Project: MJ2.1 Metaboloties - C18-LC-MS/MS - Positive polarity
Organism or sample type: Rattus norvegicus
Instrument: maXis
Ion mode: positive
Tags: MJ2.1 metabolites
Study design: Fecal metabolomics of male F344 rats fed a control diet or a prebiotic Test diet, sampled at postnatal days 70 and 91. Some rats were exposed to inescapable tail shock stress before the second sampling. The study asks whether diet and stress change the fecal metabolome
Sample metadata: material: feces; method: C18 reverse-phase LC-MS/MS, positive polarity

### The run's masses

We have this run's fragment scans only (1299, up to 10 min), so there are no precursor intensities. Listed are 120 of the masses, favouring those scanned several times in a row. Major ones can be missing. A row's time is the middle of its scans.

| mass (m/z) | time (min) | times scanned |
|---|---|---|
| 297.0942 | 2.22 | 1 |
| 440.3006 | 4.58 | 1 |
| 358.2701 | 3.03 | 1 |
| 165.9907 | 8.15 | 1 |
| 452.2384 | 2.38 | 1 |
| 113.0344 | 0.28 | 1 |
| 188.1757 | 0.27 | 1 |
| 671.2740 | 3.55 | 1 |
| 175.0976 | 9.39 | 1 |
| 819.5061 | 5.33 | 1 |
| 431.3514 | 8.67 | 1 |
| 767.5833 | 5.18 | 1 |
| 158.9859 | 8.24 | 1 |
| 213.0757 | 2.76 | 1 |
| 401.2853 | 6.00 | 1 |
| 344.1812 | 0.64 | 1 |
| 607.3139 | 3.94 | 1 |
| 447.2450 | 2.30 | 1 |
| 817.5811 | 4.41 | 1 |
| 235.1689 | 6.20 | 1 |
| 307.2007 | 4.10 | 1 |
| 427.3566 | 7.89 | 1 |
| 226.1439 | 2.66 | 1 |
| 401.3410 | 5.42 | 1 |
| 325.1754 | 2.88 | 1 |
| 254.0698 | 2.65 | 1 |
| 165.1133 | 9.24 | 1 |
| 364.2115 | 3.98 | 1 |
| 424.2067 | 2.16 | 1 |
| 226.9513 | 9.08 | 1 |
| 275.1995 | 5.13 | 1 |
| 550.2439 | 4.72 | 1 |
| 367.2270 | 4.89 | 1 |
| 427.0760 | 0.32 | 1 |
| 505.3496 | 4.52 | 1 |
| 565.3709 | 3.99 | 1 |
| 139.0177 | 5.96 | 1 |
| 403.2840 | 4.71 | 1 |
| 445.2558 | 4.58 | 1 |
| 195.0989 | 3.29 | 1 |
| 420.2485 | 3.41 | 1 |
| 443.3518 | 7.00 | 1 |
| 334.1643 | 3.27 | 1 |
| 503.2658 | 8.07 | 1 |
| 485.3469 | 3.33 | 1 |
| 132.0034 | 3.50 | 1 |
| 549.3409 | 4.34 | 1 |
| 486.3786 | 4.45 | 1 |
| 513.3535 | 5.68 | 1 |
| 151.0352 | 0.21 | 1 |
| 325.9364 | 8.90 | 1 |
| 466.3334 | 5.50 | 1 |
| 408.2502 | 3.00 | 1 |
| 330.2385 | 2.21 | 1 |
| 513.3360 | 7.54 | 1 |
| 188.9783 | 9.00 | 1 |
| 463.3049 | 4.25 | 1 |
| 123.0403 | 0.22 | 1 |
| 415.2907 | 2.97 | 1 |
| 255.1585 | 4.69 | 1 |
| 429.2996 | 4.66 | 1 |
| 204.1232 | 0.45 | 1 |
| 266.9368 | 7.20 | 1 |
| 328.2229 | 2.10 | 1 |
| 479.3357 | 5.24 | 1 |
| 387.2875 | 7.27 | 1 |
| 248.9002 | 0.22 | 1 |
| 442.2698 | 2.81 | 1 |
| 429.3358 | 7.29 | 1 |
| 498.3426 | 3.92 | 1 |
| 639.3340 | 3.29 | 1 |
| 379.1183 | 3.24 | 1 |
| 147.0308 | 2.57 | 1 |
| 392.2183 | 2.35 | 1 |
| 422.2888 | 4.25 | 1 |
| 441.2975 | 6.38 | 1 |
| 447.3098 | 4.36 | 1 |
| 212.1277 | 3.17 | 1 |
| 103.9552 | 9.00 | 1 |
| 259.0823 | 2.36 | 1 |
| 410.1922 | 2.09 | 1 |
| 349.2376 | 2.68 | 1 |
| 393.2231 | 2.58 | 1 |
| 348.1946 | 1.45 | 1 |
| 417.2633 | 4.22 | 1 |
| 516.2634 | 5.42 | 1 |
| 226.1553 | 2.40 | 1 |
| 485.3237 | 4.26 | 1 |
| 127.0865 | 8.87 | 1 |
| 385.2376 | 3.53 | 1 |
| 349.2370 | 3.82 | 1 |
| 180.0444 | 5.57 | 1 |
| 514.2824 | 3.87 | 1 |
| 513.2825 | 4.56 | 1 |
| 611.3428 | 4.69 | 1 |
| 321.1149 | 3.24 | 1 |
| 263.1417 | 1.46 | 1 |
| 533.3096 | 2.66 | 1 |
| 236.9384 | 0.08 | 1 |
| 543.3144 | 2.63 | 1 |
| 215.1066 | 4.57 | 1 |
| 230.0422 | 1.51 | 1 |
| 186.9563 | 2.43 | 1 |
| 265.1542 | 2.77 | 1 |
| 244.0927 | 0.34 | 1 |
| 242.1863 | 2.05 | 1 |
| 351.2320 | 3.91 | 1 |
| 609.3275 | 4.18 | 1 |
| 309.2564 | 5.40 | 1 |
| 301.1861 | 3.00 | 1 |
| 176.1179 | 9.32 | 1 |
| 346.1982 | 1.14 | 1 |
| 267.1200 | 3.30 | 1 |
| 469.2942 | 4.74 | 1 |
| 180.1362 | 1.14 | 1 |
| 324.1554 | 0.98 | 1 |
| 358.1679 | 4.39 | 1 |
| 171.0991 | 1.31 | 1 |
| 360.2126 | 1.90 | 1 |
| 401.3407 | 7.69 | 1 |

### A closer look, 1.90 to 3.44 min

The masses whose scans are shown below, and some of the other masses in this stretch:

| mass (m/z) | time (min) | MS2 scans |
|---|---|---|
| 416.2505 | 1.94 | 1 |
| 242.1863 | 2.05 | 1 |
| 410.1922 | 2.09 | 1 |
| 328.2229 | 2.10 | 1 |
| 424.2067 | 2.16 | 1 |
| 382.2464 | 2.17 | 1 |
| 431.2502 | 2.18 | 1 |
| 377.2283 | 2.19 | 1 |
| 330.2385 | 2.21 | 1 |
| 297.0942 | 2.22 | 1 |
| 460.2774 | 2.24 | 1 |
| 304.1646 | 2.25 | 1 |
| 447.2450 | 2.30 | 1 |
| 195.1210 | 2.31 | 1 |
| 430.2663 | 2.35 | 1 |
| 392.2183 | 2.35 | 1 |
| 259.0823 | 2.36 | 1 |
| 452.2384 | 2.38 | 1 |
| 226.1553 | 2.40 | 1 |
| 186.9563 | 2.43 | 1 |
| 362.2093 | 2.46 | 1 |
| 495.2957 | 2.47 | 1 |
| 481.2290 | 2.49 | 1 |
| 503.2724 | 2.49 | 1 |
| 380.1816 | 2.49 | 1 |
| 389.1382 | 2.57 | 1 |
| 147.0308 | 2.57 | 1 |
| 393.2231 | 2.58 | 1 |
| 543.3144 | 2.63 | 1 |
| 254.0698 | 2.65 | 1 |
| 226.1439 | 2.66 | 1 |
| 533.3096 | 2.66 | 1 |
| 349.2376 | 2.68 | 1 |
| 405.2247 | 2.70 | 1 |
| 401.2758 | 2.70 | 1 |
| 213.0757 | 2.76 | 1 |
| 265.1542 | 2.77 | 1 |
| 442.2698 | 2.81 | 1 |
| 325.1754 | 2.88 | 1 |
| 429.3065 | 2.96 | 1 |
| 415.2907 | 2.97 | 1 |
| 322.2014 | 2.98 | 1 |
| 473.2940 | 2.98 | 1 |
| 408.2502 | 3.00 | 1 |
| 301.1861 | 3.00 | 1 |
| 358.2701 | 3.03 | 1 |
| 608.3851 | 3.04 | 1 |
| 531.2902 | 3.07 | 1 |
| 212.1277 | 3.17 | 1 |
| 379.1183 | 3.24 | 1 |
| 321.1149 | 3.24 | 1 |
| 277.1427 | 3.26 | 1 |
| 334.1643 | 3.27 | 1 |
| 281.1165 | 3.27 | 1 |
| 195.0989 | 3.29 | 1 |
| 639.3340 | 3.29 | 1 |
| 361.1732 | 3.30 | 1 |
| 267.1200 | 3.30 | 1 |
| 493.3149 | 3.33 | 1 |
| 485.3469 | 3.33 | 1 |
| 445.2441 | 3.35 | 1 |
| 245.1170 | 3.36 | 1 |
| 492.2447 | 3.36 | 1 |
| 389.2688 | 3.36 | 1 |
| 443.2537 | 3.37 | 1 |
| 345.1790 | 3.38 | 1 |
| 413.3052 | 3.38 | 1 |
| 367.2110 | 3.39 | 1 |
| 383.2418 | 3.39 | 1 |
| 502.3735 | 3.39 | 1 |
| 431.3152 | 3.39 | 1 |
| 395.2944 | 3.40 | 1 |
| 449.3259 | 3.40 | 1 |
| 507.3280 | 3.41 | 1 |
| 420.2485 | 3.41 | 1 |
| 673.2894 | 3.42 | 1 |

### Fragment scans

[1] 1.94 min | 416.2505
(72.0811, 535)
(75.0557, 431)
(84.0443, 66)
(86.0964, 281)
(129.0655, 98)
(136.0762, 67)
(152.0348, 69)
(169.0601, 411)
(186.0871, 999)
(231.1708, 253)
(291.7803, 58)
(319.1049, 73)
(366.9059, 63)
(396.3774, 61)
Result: C18H34N5O6+; most likely C18H33N5O6 as [M+H]+. No structure assigned. Estimated probability 0.97.
Assigned peaks: 231.1708 C11H23N2O3+; 186.0871 C7H12N3O3+; 169.0601 C7H9N2O3+; 152.0348 C7H6NO3+; 136.0762 C8H10NO+; 129.0655 C5H9N2O2+; 86.0964 C5H12N+; 84.0443 C4H6NO+; 75.0557 C2H7N2O+; 72.0811 C4H10N+

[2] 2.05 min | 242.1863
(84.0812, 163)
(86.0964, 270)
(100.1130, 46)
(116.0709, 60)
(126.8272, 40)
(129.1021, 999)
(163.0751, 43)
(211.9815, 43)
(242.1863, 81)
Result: The ion is C12H24N3O2+. Estimated probability 0.98. Class: Carboxylic acids and derivatives.
Assigned peaks: 242.1863 precursor; 129.1021 C6H13N2O+; 116.0709 C5H10NO2+; 100.1130 C6H14N+; 86.0964 C5H12N+; 84.0812 C5H10N+
Possible structures (probability): 0.09 isoleucyl-lysine, CCC(C)C(N)C(=O)NC(CCCCN)C(=O)O as [M+H-H2O]+; 0.08 3-(4-aminobutyl)-6-(2-methylpropyl)piperazine-2,5-dione, CC(C)CC1NC(=O)C(CCCCN)NC1=O as [M+H]+; 0.83 not listed

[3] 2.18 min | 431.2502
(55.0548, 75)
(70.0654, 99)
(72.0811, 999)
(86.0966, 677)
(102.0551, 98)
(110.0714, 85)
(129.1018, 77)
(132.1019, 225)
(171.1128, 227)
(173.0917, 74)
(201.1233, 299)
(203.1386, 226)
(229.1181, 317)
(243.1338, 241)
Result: C19H35N4O7+; most likely C19H34N4O7 as [M+H]+. No structure assigned. Estimated probability 0.97.
Assigned peaks: 243.1338 C11H19N2O4+; 229.1181 C10H17N2O4+; 203.1386 C9H19N2O3+; 201.1233 C9H17N2O3+; 173.0917 C7H13N2O3+; 171.1128 C8H15N2O2+; 132.1019 C6H14NO2+; 129.1018 C6H13N2O+; 110.0714 C5H8N3+; 102.0551 C4H8NO2+; 86.0966 C5H12N+; 72.0811 C4H10N+; 70.0654 C4H8N+; 55.0548 C4H7+

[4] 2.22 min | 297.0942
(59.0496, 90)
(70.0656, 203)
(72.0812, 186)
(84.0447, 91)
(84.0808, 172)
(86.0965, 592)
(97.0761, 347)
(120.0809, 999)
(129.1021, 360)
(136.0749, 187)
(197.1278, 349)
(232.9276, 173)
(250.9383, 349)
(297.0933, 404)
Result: Fragments with one fitting formula: 129.1021 C6H13N2O+, 120.0809 C8H10N+, 97.0761 C5H9N2+, 86.0965 C5H12N+, 84.0808 C5H10N+, 84.0447 C4H6NO+, 72.0812 C4H10N+, 70.0656 C4H8N+, 59.0496 C3H7O+. Possible markers: 120.0809 (phenylalanine immonium), 86.0965 (leucine or isoleucine immonium), 84.0808 (lysine or pipecolate immonium). Candidate ion formulas, none certain: C10H13N6O5+, score 0.22.

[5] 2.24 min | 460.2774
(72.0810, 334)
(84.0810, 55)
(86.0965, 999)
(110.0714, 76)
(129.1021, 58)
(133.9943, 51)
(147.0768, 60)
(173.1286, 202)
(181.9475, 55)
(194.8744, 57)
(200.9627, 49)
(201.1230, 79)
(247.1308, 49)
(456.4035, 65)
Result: C20H38N5O7+; most likely C20H37N5O7 as [M+H]+. No structure assigned. This scan alone may not settle the call. Estimated probability 0.81.
Assigned peaks: 201.1230 C9H17N2O3+; 173.1286 C8H17N2O2+; 147.0768 C5H11N2O3+; 129.1021 C6H13N2O+; 110.0714 C5H8N3+; 86.0965 C5H12N+; 84.0810 C5H10N+; 72.0810 C4H10N+

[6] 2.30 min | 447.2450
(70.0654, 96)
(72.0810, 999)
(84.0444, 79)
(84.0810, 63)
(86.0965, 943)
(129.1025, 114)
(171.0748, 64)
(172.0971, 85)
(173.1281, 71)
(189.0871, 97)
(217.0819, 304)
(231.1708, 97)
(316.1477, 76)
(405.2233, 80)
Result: C19H35N4O8+; most likely C19H34N4O8 as [M+H]+. No structure assigned. Estimated probability 0.97.
Assigned peaks: 405.2233 C18H33N2O8+; 231.1708 C11H23N2O3+; 217.0819 C8H13N2O5+; 189.0871 C7H13N2O4+; 173.1281 C8H17N2O2+; 172.0971 C8H14NO3+; 129.1025 C6H13N2O+; 86.0965 C5H12N+; 84.0810 C5H10N+; 84.0444 C4H6NO+; 72.0810 C4H10N+; 70.0654 C4H8N+

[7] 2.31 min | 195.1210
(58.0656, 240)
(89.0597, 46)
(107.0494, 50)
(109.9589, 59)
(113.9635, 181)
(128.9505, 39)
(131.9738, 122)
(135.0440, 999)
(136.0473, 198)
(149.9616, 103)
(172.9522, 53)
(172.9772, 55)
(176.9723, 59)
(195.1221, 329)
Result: Tentatively (4-carboxyphenyl)methyl-trimethylazanium, C[N+](C)(C)Cc1ccc(C(=O)O)cc1 (C11H16NO2, [M]+). What was isolated is the M+1 isotope of that ion. Estimated probability 0.53.

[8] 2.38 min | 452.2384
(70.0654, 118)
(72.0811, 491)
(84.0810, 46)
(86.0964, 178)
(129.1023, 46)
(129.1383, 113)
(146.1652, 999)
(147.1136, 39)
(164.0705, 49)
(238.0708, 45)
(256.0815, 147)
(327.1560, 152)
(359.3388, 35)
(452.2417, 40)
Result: Candidate ion formulas, none certain: C22H34N3O7+, score 0.51. If right, neutral C22H33N3O7, [M+H]+. Assuming C22H34N3O7+: assigned ions: 327.1560 C15H23N2O6+, 256.0815 C11H14NO6+, 238.0708 C11H12NO5+, 164.0705 C9H10NO2+, 146.1652 C7H20N3+, 129.1383 C7H17N2+, 129.1023 C6H13N2O+, 86.0964 C5H12N+, 84.0810 C5H10N+, 72.0811 C4H10N+, 70.0654 C4H8N+.

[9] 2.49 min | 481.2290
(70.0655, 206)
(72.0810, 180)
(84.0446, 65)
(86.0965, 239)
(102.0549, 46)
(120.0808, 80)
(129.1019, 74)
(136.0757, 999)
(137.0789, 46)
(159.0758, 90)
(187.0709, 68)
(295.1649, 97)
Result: Fragments with one fitting formula: 159.0758 C6H11N2O3+, 136.0757 C8H10NO+, 120.0808 C8H10N+, 86.0965 C5H12N+, 84.0446 C4H6NO+, 72.0810 C4H10N+, 70.0655 C4H8N+. Possible markers: 136.0757 (tyrosine immonium), 86.0965 (leucine or isoleucine immonium), 70.0655 (proline immonium). Candidate ion formulas, none certain: C22H33N4O8+, score 0.21.

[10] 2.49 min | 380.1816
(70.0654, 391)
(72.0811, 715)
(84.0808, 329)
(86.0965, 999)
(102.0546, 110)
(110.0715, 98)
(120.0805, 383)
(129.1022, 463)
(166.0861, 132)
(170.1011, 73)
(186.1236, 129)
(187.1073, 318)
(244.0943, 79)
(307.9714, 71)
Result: C18H26N3O6+; most likely C18H25N3O6 as [M+H]+. No structure assigned. Estimated probability 0.95. Class: Polypeptides.
Assigned peaks: 187.1073 C8H15N2O3+; 186.1236 C8H16N3O2+; 166.0861 C9H12NO2+; 129.1022 C6H13N2O+; 120.0805 C8H10N+; 110.0715 C5H8N3+; 102.0546 C4H8NO2+; 86.0965 C5H12N+; 84.0808 C5H10N+; 72.0811 C4H10N+; 70.0654 C4H8N+

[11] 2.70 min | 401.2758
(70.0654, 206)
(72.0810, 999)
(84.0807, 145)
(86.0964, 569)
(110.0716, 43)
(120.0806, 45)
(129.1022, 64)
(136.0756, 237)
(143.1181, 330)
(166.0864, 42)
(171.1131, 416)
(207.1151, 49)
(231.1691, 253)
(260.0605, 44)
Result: [M+H]+ of C19H36N4O5; a weak lead is CCC(C)C(NC(=O)C(NC(=O)C(C)NC(=O)C(N)C(C)C)C(C)C)C(=O)O or something close to it. Estimated probability 0.51.
Assigned peaks: 171.1131 C8H15N2O2+; 166.0864 C9H12NO2+; 143.1181 C7H15N2O+; 136.0756 C8H10NO+; 129.1022 C6H13N2O+; 120.0806 C8H10N+; 110.0716 C5H8N3+; 86.0964 C5H12N+; 84.0807 C5H10N+; 72.0810 C4H10N+; 70.0654 C4H8N+

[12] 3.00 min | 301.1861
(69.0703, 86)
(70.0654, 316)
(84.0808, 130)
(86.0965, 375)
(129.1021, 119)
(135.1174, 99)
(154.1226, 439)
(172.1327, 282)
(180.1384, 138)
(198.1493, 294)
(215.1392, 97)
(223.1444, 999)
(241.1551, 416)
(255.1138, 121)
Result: Candidate ion formulas, none certain: C13H25N4O4+, score 0.53. If right, neutral C13H24N4O4, [M+H]+. Assuming C13H25N4O4+: fragment formulas: 241.1551 C12H21N2O3+, 223.1444 C12H19N2O2+, 215.1392 C10H19N2O3+, 198.1493 C11H20NO2+, 180.1384 C11H18NO+, 172.1327 C9H18NO2+, 154.1226 C9H16NO+, 135.1174 C10H15+, 129.1021 C6H13N2O+, 86.0965 C5H12N+, 84.0808 C5H10N+, 70.0654 C4H8N+, 69.0703 C5H9+.

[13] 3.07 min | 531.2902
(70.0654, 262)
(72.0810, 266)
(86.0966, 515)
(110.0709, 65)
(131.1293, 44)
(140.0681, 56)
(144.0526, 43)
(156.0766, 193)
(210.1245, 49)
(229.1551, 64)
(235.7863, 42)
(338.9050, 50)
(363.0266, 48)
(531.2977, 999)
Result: Fragments with one fitting formula: 156.0766 C6H10N3O2+, 131.1293 C5H15N4+, 110.0709 C5H8N3+, 86.0966 C5H12N+, 72.0810 C4H10N+, 70.0654 C4H8N+. Possible markers: 86.0966 (leucine or isoleucine immonium), 70.0654 (proline immonium).

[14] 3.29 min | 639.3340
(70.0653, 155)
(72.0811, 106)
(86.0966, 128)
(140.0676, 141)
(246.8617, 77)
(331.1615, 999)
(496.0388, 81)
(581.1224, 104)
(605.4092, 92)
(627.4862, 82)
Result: Fragments with one fitting formula: 86.0966 C5H12N+, 72.0811 C4H10N+, 70.0653 C4H8N+. Possible markers: 70.0653 (proline immonium).

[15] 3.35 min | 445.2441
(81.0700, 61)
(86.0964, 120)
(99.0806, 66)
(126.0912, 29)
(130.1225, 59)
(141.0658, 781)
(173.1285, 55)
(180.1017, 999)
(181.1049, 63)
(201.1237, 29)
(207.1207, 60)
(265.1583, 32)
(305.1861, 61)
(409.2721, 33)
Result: Fragments with one fitting formula: 173.1285 C8H17N2O2+, 141.0658 C6H9N2O2+, 99.0806 C6H11O+, 86.0964 C5H12N+, 81.0700 C6H9+. Candidate ion formulas, none certain: C23H33N4O5+, score 0.24.

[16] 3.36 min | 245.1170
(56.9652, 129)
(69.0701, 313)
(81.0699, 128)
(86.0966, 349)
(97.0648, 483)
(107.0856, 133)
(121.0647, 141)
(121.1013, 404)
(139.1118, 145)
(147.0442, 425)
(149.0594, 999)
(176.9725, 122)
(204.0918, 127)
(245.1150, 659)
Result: Fragments with one fitting formula: 139.1118 C9H15O+, 121.1013 C9H13+, 121.0647 C8H9O+, 107.0856 C8H11+, 97.0648 C6H9O+, 86.0966 C5H12N+, 81.0699 C6H9+, 69.0701 C5H9+. Possible markers: 86.0966 (leucine or isoleucine immonium).

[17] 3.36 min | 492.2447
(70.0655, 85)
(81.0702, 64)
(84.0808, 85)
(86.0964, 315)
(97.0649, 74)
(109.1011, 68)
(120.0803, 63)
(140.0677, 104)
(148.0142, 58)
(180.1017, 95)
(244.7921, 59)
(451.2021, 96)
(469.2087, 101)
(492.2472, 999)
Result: Tentative composition C23H34N5O7+. This spectrum alone may not be enough to confirm it. Estimated probability 0.66.
Assigned peaks: 492.2472 precursor; 180.1017 C10H14NO2+; 120.0803 C8H10N+; 109.1011 C8H13+; 97.0649 C6H9O+; 86.0964 C5H12N+; 84.0808 C5H10N+; 81.0702 C6H9+; 70.0655 C4H8N+
Possible structures for C23H33N5O7 [M+H]+ (probability): 0.12 CC(C)C(NC(=O)CN)C(=O)N1CC(O)CC1C(=O)NCC(=O)NC(Cc1ccccc1)C(=O)O (in silico); 0.88 not listed

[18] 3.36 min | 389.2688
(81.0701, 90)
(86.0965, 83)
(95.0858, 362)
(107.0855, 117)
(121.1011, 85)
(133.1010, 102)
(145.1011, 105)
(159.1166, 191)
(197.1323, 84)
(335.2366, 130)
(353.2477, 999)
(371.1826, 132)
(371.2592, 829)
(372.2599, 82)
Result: C24H37O4+; most likely C24H40O6 as [M+H-2H2O]+. No structure assigned. Estimated probability 0.80. Class: Steroids and steroid derivatives.
Assigned peaks: 371.2592 C24H35O3+; 353.2477 C24H33O2+; 335.2366 C24H31O+; 197.1323 C15H17+; 159.1166 C12H15+; 145.1011 C11H13+; 133.1010 C10H13+; 121.1011 C9H13+; 107.0855 C8H11+; 95.0858 C7H11+; 81.0701 C6H9+
Possible structures (probability): 0.11 3beta,7alpha,12alpha-Trihydroxychol-5-en-24-oic Acid, CC(CCC(=O)O)C1CCC2C3C(O)C=C4CC(O)CCC4(C)C3CC(O)C12C as [M+H-H2O]+; 0.05 CC(CCC(=O)O)C1CCC2C3C(O)C(O)C4CC(O)CCC4(C)C3CC(O)C12C as [M+H-2H2O]+; 0.04 CC(CCC(=O)O)C1CCC2C3C(=O)C(O)C4CC(O)CCC4(C)C3CCC12C as [M+H-H2O]+; 0.80 not listed

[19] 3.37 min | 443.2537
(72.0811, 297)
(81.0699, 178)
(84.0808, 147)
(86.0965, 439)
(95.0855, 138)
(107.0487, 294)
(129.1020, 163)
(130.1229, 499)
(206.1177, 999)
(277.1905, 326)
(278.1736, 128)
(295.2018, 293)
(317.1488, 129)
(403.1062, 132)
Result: Tentative composition C25H35N2O5+. Estimated probability 0.56.
Assigned peaks: 317.1488 C17H21N2O4+; 295.2018 C16H27N2O3+; 277.1905 C16H25N2O2+; 206.1177 C12H16NO2+; 130.1229 C7H16NO+; 129.1020 C6H13N2O+; 107.0487 C7H7O+; 95.0855 C7H11+; 86.0965 C5H12N+; 84.0808 C5H10N+; 81.0699 C6H9+; 72.0811 C4H10N+

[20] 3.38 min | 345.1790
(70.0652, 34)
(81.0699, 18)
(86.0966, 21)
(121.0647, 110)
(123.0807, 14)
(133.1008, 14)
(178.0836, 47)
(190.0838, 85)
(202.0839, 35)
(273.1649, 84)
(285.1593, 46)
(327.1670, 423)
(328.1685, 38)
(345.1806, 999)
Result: Precursor loses C2H4O2 to 285.1593. Fragments with one fitting formula: 121.0647 C8H9O+, 70.0652 C4H8N+.

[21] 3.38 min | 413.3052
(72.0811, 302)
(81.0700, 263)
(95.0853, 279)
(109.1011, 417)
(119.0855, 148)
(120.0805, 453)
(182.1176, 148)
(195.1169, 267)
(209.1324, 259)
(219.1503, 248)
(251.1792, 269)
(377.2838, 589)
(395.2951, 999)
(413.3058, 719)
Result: Precursor loses H2O to 395.2951, 2 H2O to 377.2838. Fragments with one fitting formula: 120.0805 C8H10N+, 119.0855 C9H11+, 109.1011 C8H13+, 95.0853 C7H11+, 81.0700 C6H9+, 72.0811 C4H10N+. Possible markers: 120.0805 (phenylalanine immonium).

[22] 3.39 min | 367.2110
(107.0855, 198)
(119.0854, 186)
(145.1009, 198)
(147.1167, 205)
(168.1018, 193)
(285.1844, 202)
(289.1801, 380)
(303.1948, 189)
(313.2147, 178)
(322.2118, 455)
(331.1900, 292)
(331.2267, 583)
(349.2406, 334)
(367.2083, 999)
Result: Precursor loses 2 H2O to 331.1900, CH2O2 + H2O to 303.1948. Fragments with one fitting formula: 147.1167 C11H15+, 145.1009 C11H13+, 119.0854 C9H11+, 107.0855 C8H11+.

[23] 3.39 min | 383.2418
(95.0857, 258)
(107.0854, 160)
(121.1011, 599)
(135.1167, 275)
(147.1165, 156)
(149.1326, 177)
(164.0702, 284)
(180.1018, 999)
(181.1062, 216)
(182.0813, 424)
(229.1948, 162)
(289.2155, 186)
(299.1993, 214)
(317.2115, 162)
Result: Tentative composition C21H35O6+. This ion alone may not settle the call. Estimated probability 0.66.
Assigned peaks: 317.2115 C20H29O3+; 299.1993 C20H27O2+; 289.2155 C19H29O2+; 229.1948 C17H25+; 149.1326 C11H17+; 147.1165 C11H15+; 135.1167 C10H15+; 121.1011 C9H13+; 107.0854 C8H11+; 95.0857 C7H11+

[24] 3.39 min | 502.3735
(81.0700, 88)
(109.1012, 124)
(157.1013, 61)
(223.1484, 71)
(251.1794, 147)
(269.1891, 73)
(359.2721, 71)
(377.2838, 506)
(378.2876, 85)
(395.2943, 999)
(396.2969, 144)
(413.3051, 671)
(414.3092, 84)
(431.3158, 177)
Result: C27H52NO7+; most likely C27H48O7 as [M+NH4]+. No structure assigned. Some main peaks are unassigned, so the spectrum may be mixed.

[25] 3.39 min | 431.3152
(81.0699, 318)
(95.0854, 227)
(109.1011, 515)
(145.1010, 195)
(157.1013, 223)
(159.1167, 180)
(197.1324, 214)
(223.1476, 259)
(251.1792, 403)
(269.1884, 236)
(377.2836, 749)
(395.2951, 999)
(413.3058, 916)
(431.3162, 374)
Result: Precursor loses H2O to 413.3058, 2 H2O to 395.2951, 3 H2O to 377.2836. Fragments with one fitting formula: 159.1167 C12H15+, 157.1013 C12H13+, 145.1010 C11H13+, 109.1011 C8H13+, 95.0854 C7H11+, 81.0699 C6H9+.

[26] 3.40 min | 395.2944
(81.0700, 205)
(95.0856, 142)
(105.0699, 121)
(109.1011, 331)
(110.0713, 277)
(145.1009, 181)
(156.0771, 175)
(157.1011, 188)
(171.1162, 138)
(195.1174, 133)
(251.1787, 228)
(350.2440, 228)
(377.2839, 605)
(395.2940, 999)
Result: Precursor loses H2O to 377.2839. Fragments with one fitting formula: 171.1162 C13H15+, 157.1011 C12H13+, 145.1009 C11H13+, 110.0713 C5H8N3+, 109.1011 C8H13+, 105.0699 C8H9+, 95.0856 C7H11+, 81.0700 C6H9+. Possible markers: 110.0713 (histidine immonium).

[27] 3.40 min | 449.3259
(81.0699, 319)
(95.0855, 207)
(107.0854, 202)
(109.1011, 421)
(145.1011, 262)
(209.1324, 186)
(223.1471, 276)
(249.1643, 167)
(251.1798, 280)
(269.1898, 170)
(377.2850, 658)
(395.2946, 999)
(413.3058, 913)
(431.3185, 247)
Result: Comes out with scan 24, and together they fit one molecule, C27H48O7, as [M+NH4]+ there and [M+H-2H2O]+ here. Going by this scan only: Precursor loses 2 H2O to 413.3058, 3 H2O to 395.2946. Fragments with one fitting formula: 145.1011 C11H13+, 109.1011 C8H13+, 107.0854 C8H11+, 95.0855 C7H11+, 81.0699 C6H9+.

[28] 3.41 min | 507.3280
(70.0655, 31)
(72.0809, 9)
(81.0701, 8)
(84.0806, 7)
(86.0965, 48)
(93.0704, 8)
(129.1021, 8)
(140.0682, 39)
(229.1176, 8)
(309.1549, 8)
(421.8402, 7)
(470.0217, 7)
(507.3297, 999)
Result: Appears at about the same time as scan 24, and the two masses fit one molecule, C27H48O7, as [M+NH4]+ there and [M+Na]+ here. From this scan alone: Fragments with one fitting formula: 129.1021 C6H13N2O+, 93.0704 C7H9+, 86.0965 C5H12N+, 84.0806 C5H10N+, 81.0701 C6H9+, 72.0809 C4H10N+, 70.0655 C4H8N+. Possible markers: 86.0965 (leucine or isoleucine immonium), 70.0655 (proline immonium).

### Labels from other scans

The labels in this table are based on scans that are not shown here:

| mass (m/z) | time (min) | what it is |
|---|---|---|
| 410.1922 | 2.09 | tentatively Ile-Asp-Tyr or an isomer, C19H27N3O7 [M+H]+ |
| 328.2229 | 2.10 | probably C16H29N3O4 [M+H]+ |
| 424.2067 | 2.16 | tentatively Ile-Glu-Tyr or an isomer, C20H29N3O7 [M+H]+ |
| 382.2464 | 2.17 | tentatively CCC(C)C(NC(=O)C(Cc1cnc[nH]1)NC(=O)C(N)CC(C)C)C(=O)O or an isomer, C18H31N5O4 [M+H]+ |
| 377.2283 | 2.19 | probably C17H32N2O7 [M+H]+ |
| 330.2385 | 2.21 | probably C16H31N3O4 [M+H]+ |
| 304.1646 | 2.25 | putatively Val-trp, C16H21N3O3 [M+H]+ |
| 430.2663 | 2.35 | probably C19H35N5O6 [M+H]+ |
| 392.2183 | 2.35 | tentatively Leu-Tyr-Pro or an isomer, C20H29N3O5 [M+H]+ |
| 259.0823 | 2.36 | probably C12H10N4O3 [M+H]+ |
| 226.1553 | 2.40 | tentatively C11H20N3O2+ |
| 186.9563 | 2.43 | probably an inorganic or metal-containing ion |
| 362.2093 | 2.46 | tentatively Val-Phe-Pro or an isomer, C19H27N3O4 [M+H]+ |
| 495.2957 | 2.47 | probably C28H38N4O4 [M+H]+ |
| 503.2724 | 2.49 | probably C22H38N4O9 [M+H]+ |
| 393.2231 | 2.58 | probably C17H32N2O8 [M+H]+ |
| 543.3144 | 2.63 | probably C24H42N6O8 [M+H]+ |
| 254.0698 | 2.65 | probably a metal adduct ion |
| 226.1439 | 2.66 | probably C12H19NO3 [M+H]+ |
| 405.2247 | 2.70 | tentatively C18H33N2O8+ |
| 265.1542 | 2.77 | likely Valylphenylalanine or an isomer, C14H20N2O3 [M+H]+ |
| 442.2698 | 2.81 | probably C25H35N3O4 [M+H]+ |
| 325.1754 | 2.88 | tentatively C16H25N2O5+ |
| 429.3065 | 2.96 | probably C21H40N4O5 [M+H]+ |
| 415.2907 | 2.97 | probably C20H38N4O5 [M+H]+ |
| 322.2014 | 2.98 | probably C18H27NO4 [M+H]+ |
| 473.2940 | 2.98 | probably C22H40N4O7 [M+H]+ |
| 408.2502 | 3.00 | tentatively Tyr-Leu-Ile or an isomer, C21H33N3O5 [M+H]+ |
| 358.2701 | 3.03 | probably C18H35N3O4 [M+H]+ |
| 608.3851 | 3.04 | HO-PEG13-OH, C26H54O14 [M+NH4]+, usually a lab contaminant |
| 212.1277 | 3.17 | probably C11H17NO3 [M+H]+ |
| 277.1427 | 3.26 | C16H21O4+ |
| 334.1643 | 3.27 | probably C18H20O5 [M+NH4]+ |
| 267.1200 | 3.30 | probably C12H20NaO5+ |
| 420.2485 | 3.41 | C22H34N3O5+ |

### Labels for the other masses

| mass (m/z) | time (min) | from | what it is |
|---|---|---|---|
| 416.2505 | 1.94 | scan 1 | probably C18H33N5O6 [M+H]+ |
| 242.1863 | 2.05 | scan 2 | C12H24N3O2+ |
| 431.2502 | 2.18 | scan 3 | probably C19H34N4O7 [M+H]+ |
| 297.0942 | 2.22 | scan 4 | unknown |
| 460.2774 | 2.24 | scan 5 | probably C20H37N5O7 [M+H]+ |
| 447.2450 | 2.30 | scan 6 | probably C19H34N4O8 [M+H]+ |
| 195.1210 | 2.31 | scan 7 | perhaps an isotope peak of C11H16NO2+ |
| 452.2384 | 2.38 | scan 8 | unknown |
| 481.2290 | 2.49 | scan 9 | unknown |
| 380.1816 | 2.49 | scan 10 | probably C18H25N3O6 [M+H]+ |
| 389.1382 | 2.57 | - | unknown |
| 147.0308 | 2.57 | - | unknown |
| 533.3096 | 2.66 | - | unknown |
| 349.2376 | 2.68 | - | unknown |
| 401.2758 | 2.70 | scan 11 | tentatively CCC(C)C(NC(=O)C(NC(=O)C(C)NC(=O)C(N)C(C)C)C(C)C)C(=O)O or an isomer, C19H36N4O5 [M+H]+ |
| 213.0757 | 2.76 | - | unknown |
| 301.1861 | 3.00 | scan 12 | unknown |
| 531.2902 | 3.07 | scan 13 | unknown |
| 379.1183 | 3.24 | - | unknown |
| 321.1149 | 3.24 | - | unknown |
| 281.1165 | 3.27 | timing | probably [M+H-2H2O]+ of the molecule that gives 334.1643 (C18H20O5) |
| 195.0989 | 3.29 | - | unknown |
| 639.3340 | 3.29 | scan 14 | unknown |
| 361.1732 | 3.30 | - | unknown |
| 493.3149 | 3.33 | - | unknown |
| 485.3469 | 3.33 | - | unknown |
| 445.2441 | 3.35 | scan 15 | unknown |
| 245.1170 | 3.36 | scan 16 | unknown |
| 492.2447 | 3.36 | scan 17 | tentatively C23H34N5O7+ |
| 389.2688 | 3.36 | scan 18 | probably C24H40O6 [M+H-2H2O]+ |
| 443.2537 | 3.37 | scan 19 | tentatively C25H35N2O5+ |
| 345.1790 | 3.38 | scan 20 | unknown |
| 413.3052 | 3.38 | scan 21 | unknown |
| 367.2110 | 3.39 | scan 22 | unknown |
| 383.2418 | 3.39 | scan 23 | tentatively C21H35O6+ |
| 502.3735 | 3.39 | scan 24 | probably C27H48O7 [M+NH4]+ (the spectrum may be mixed) |
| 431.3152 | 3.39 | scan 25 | unknown |
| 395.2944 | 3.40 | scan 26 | unknown |
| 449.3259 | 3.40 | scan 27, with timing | probably [M+H-2H2O]+ of the molecule that gives 502.3735 (C27H48O7) |
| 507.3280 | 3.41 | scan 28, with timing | probably [M+Na]+ of the molecule that gives 502.3735 (C27H48O7) |
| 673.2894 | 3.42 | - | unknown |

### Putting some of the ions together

- At 3.27 min, 2 masses probably come from one molecule, C18H20O5: 334.1643 [M+NH4]+ and 281.1165 [M+H-2H2O]+.
- At 3.39 min, 3 masses probably come from one molecule, C27H48O7: 502.3735 [M+NH4]+, 507.3280 [M+Na]+ and 449.3259 [M+H-2H2O]+.